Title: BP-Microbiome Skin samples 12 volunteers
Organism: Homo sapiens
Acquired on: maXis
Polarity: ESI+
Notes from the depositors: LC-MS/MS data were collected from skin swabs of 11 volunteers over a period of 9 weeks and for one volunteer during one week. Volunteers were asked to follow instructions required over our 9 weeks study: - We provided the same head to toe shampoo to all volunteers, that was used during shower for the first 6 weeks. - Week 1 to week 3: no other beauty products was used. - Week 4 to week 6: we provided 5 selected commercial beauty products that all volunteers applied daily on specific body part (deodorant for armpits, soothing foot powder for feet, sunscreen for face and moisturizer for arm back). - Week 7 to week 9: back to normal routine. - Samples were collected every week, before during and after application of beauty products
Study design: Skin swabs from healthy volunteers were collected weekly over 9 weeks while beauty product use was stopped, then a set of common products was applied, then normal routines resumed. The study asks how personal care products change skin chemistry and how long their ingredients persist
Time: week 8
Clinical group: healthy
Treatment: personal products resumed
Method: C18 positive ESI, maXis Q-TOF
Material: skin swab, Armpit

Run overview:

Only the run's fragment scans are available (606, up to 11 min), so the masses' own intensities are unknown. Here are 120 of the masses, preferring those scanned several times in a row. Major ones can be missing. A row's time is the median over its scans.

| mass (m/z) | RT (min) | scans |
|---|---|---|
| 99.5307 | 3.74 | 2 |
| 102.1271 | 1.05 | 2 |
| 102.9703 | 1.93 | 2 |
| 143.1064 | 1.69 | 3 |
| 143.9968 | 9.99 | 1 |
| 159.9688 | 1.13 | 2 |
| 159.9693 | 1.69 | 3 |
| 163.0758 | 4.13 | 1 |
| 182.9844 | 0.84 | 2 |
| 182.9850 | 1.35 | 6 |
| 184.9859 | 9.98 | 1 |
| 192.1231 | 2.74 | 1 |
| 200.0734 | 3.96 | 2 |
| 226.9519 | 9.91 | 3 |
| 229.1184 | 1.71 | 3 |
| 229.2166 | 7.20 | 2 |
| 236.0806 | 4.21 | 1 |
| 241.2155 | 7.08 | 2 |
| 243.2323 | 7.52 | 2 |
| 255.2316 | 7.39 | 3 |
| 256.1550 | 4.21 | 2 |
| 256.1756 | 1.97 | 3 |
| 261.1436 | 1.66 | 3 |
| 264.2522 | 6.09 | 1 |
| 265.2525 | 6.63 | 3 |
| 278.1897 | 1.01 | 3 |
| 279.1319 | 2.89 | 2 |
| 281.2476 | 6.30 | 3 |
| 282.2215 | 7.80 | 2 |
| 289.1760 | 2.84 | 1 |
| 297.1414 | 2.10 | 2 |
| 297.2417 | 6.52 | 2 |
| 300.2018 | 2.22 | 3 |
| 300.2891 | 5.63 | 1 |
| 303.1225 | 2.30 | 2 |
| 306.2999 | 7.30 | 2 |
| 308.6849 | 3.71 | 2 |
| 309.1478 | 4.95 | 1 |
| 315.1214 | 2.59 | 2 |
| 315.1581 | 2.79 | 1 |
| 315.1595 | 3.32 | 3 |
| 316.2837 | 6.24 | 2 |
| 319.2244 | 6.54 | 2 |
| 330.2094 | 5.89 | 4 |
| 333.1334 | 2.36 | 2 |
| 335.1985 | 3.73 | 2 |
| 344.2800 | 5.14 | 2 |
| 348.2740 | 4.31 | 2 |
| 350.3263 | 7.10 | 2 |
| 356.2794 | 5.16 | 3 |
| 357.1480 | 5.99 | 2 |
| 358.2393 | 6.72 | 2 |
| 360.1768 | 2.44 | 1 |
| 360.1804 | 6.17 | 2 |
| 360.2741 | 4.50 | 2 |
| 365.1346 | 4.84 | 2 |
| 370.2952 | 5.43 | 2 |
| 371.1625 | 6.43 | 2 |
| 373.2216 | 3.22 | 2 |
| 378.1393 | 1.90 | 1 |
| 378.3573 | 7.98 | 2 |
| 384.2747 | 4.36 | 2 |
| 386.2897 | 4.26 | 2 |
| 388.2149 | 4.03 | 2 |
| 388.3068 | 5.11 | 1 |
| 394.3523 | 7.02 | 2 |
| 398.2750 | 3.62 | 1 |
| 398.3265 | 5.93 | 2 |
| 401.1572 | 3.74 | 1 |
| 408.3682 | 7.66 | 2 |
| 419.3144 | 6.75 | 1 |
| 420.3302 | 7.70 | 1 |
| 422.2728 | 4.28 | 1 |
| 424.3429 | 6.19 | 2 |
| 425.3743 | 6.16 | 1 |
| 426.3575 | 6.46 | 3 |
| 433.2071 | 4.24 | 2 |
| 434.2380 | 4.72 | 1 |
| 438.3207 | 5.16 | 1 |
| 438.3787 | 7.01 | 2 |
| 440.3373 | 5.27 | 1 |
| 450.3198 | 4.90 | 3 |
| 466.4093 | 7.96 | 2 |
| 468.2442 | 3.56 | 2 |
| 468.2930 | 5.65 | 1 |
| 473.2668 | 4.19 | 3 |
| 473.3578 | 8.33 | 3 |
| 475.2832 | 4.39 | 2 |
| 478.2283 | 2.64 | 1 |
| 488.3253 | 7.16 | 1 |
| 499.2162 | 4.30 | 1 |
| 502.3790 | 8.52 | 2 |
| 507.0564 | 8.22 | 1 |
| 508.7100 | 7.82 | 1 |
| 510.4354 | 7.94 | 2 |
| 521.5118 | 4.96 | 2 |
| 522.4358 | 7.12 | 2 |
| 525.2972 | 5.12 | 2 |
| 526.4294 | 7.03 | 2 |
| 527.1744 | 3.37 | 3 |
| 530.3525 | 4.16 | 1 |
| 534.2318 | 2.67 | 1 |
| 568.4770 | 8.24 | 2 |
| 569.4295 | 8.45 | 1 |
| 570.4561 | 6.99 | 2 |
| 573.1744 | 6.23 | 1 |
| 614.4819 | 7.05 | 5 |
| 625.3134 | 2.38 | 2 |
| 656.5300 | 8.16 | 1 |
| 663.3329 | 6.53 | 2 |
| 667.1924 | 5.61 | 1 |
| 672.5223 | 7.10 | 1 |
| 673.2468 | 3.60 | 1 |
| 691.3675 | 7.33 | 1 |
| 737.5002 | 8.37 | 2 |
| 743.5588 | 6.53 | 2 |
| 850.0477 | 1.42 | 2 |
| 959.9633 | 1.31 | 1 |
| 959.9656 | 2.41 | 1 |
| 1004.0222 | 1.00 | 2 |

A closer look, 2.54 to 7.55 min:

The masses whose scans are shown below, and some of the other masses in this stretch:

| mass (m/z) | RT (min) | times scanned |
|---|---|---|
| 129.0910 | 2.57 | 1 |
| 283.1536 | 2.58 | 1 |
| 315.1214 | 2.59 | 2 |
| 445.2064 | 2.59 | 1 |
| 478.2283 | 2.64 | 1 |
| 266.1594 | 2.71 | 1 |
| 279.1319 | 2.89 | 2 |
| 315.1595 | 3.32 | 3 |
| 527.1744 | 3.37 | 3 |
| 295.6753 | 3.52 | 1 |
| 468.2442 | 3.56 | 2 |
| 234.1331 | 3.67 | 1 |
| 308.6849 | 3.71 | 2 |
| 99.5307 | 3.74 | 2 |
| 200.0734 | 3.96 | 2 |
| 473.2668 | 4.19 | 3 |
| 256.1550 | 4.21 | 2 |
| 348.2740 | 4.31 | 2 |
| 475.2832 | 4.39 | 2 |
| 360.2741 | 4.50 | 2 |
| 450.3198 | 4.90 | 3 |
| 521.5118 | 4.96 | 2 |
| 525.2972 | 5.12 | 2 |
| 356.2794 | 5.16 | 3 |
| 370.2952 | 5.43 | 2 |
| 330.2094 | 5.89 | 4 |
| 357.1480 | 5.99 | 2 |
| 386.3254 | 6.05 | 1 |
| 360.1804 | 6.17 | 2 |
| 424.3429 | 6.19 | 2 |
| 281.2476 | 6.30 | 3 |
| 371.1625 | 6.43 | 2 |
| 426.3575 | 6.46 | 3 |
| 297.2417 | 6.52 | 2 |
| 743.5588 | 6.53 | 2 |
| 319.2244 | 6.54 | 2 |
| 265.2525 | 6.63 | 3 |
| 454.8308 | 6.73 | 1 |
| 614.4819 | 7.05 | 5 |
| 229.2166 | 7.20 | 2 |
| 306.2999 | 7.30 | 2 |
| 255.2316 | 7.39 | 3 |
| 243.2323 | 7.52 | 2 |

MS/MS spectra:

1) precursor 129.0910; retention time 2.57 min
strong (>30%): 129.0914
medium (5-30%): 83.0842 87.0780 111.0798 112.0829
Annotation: Ion C7H13O2+, likely [M+H]+ of C7H12O2; structure open.
Fragment ions: 83.0842: C6H11+ (CH2O2 lost); 111.0798: C7H11O+ (H2O lost); 129.0914: C7H13O2+ precursor
Chance of each structure for C7H12O2 [M+H]+: 5-propyloxolan-2-one, CCCC1CCC(=O)O1: 13%; 2,3-heptanedione, CCCCC(=O)C(C)=O: 4%; beta-EMGBL, CCC1(C)COC(=O)C1: 4%; 3,3-dimethylpentane-2,4-dione, CC(=O)C(C)(C)C(C)=O: 4%; 5-Methylhexane-2,3-dione, CC(=O)C(=O)CC(C)C: 3%; none of these: 72%

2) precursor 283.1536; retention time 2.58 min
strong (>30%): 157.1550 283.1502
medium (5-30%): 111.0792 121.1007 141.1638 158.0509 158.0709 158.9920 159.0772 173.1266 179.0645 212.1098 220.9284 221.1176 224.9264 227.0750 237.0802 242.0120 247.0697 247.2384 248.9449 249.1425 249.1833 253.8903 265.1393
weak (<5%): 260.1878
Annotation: Neutral losses: C6H10O5 to 121.1007. Small ions: 141.1638 C10H21+.

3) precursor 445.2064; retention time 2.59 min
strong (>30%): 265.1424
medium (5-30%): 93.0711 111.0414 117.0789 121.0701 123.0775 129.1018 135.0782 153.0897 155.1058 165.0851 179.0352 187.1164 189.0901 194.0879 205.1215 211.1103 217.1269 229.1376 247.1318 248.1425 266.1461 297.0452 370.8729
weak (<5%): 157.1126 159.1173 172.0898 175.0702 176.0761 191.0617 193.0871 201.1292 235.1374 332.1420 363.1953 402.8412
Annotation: Ion C21H33O10+, likely [M+H]+ of C21H32O10; structure open.
Fragment ions: 93.0711: C7H9+; 153.0897: C9H13O2+; 155.1058: C9H15O2+; 159.1173: C12H15+; 179.0352: C9H7O4+; 189.0901: C12H13O2+; 193.0871: C11H13O3+; 205.1215: C13H17O2+; 211.1103: C15H15O+; 247.1318: C15H19O3+; 265.1424: C15H21O4+
Chance of each structure for C21H32O10 [M+H]+: dihydrophaseic acid 4-O-glucoside, CC(C=CC1(O)C2(C)COC1(C)CC(OC1OC(CO)C(O)C(O)C1O)C2)=CC(=O)O: 43%; none of these: 57%

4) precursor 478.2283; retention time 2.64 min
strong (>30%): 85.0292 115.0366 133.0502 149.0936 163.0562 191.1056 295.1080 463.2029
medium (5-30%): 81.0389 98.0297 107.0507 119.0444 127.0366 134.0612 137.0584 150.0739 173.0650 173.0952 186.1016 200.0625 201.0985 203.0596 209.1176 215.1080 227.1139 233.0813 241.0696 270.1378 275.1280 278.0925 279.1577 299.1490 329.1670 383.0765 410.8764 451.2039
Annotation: Ion formula C21H36NO11+; adduct and structure open.

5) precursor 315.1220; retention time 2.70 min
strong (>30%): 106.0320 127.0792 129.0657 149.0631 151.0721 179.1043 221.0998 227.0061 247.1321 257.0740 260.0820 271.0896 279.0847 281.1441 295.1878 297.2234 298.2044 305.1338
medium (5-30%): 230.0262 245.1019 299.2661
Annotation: Ion formula probably C18H19O5+. This ion alone may not settle the call. Some main peaks are unassigned, so the spectrum may be mixed.

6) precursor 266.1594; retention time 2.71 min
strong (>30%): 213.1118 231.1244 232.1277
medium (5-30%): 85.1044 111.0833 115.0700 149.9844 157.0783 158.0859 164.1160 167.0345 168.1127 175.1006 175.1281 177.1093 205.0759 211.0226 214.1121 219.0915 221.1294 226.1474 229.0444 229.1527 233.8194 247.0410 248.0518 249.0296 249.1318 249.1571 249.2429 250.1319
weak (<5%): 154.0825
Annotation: Ion formula probably C11H24NO6+. This scan alone may not settle the call. Some main peaks are unassigned, so the spectrum may be mixed.

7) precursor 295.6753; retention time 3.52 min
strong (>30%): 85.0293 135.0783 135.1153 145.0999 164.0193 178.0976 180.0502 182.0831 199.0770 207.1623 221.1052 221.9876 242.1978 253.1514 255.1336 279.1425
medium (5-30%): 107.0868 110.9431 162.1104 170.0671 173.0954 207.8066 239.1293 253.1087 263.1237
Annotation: Small ions: 85.0293 C4H5O2+.

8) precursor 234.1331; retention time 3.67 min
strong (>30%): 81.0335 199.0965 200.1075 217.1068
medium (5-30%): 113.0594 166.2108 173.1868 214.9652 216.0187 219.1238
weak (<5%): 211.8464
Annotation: Likely Lactone G (AA-DEG), O=C1CCCCC(=O)OCCOCCO1 (C10H16O5, [M+NH4]+). This scan alone may not settle the call.
Fragment ions: 81.0335: C5H5O+; 113.0594: C6H9O2+; 199.0965: C10H15O4+ (H2O + NH3 lost); 217.1068: C10H17O5+ (NH3 lost)
Chance of each structure for C10H16O5 [M+NH4]+: Lactone G (AA-DEG), O=C1CCCCC(=O)OCCOCCO1: 85%; none of these: 15%

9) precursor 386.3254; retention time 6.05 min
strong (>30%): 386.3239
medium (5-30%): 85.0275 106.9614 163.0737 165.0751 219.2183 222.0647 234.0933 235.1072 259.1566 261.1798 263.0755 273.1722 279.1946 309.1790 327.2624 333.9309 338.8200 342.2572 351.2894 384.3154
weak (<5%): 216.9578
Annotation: Ion formula probably C22H44NO4+. This scan alone may not settle the call.

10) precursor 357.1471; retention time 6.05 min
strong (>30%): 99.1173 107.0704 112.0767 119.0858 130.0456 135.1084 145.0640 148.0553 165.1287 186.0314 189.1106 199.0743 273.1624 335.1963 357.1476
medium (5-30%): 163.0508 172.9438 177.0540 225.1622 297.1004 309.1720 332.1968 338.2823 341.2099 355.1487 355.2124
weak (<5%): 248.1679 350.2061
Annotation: Small ions: 165.1287 C11H17O+, 119.0858 C9H11+, 112.0767 C6H10NO+, 107.0704 C4H11O3+, 99.1173 C7H15+.

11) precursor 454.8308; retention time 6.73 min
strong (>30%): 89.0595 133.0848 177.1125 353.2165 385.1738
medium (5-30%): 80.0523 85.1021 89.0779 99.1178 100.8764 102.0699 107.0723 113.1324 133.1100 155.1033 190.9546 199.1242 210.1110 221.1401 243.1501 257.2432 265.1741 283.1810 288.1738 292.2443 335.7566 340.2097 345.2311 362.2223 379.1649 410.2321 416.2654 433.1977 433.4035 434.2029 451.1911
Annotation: Small ions: 113.1324 C8H17+, 99.1178 C7H15+, 89.0595 C4H9O2+, 85.1021 C6H13+. Possible markers: 89.0595 (polyethylene glycol unit).

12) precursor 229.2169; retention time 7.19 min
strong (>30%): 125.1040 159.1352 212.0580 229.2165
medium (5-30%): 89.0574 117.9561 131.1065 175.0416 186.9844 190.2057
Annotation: Ion formula probably C14H29O2+. This scan alone may not settle the call.

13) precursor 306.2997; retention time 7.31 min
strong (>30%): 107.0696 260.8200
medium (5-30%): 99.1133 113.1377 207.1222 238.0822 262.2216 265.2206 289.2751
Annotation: Ion formula probably C17H40NO3+. This ion alone may not settle the call. Some main peaks are unassigned, so the spectrum may be mixed.

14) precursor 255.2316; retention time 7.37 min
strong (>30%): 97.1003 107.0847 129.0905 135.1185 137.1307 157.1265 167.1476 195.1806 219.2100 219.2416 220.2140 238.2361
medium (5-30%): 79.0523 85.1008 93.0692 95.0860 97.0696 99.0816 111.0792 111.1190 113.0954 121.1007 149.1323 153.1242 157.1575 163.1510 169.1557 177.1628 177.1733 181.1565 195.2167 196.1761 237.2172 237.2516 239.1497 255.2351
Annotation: Ion formula C16H31O2+; adduct and structure open. Some main peaks are unassigned, so the spectrum may be mixed.

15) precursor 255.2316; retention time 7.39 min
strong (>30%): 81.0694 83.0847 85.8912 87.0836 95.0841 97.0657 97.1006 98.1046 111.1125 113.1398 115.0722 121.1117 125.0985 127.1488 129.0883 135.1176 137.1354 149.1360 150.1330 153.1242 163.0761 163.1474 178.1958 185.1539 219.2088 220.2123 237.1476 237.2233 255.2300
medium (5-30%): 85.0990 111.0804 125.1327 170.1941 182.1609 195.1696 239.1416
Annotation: Ion formula C16H31O2+; adduct and structure open. Some main peaks are unassigned, so the spectrum may be mixed.

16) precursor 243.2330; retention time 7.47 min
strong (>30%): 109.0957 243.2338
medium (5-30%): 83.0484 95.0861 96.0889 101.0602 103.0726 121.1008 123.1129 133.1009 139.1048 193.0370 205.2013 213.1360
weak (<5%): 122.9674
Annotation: Ion formula C15H31O2+; adduct and structure open. This scan alone may not settle the call.

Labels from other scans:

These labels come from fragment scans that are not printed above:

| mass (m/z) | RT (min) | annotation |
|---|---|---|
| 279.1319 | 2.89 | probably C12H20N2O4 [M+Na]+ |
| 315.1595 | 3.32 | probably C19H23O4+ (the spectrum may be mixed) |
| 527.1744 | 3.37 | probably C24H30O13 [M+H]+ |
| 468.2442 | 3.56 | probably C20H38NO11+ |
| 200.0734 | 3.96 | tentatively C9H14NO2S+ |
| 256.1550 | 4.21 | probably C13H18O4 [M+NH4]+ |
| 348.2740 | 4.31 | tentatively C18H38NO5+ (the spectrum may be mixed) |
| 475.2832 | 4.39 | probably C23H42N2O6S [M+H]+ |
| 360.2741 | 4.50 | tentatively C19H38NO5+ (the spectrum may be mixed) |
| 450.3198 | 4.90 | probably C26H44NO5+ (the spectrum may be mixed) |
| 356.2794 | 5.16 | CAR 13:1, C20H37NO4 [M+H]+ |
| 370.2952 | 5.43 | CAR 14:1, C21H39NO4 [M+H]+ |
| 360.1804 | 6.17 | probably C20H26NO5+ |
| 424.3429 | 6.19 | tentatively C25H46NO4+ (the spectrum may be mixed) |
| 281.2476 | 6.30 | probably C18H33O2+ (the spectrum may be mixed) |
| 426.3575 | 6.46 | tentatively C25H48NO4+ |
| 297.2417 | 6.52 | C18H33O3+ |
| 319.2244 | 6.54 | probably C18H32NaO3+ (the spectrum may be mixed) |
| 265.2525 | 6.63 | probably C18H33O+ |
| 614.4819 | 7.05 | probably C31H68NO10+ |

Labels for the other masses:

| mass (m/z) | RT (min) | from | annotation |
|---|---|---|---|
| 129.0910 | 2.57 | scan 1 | probably C7H12O2 [M+H]+ |
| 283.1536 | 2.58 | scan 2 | no label |
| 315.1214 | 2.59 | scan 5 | tentatively C18H19O5+ (the spectrum may be mixed) |
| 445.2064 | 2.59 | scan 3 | probably C21H32O10 [M+H]+ |
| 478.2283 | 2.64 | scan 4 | probably C21H36NO11+ |
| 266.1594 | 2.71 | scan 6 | tentatively C11H24NO6+ (the spectrum may be mixed) |
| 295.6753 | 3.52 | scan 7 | no label |
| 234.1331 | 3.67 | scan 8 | likely Lactone G (AA-DEG), C10H16O5 [M+NH4]+, usually a lab contaminant |
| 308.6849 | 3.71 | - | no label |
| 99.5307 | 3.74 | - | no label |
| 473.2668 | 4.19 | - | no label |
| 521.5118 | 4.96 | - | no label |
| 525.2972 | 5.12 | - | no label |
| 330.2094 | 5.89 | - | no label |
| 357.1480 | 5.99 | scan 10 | no label |
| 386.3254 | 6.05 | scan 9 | tentatively C22H44NO4+ |
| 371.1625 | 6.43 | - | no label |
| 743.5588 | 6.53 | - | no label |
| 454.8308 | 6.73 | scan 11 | no label |
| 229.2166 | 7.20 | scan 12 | tentatively C14H29O2+ |
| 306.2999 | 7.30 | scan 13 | tentatively C17H40NO3+ (the spectrum may be mixed) |
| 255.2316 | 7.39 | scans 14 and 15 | probably C16H31O2+ (the spectrum may be mixed) |
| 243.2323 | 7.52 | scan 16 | probably C15H31O2+ |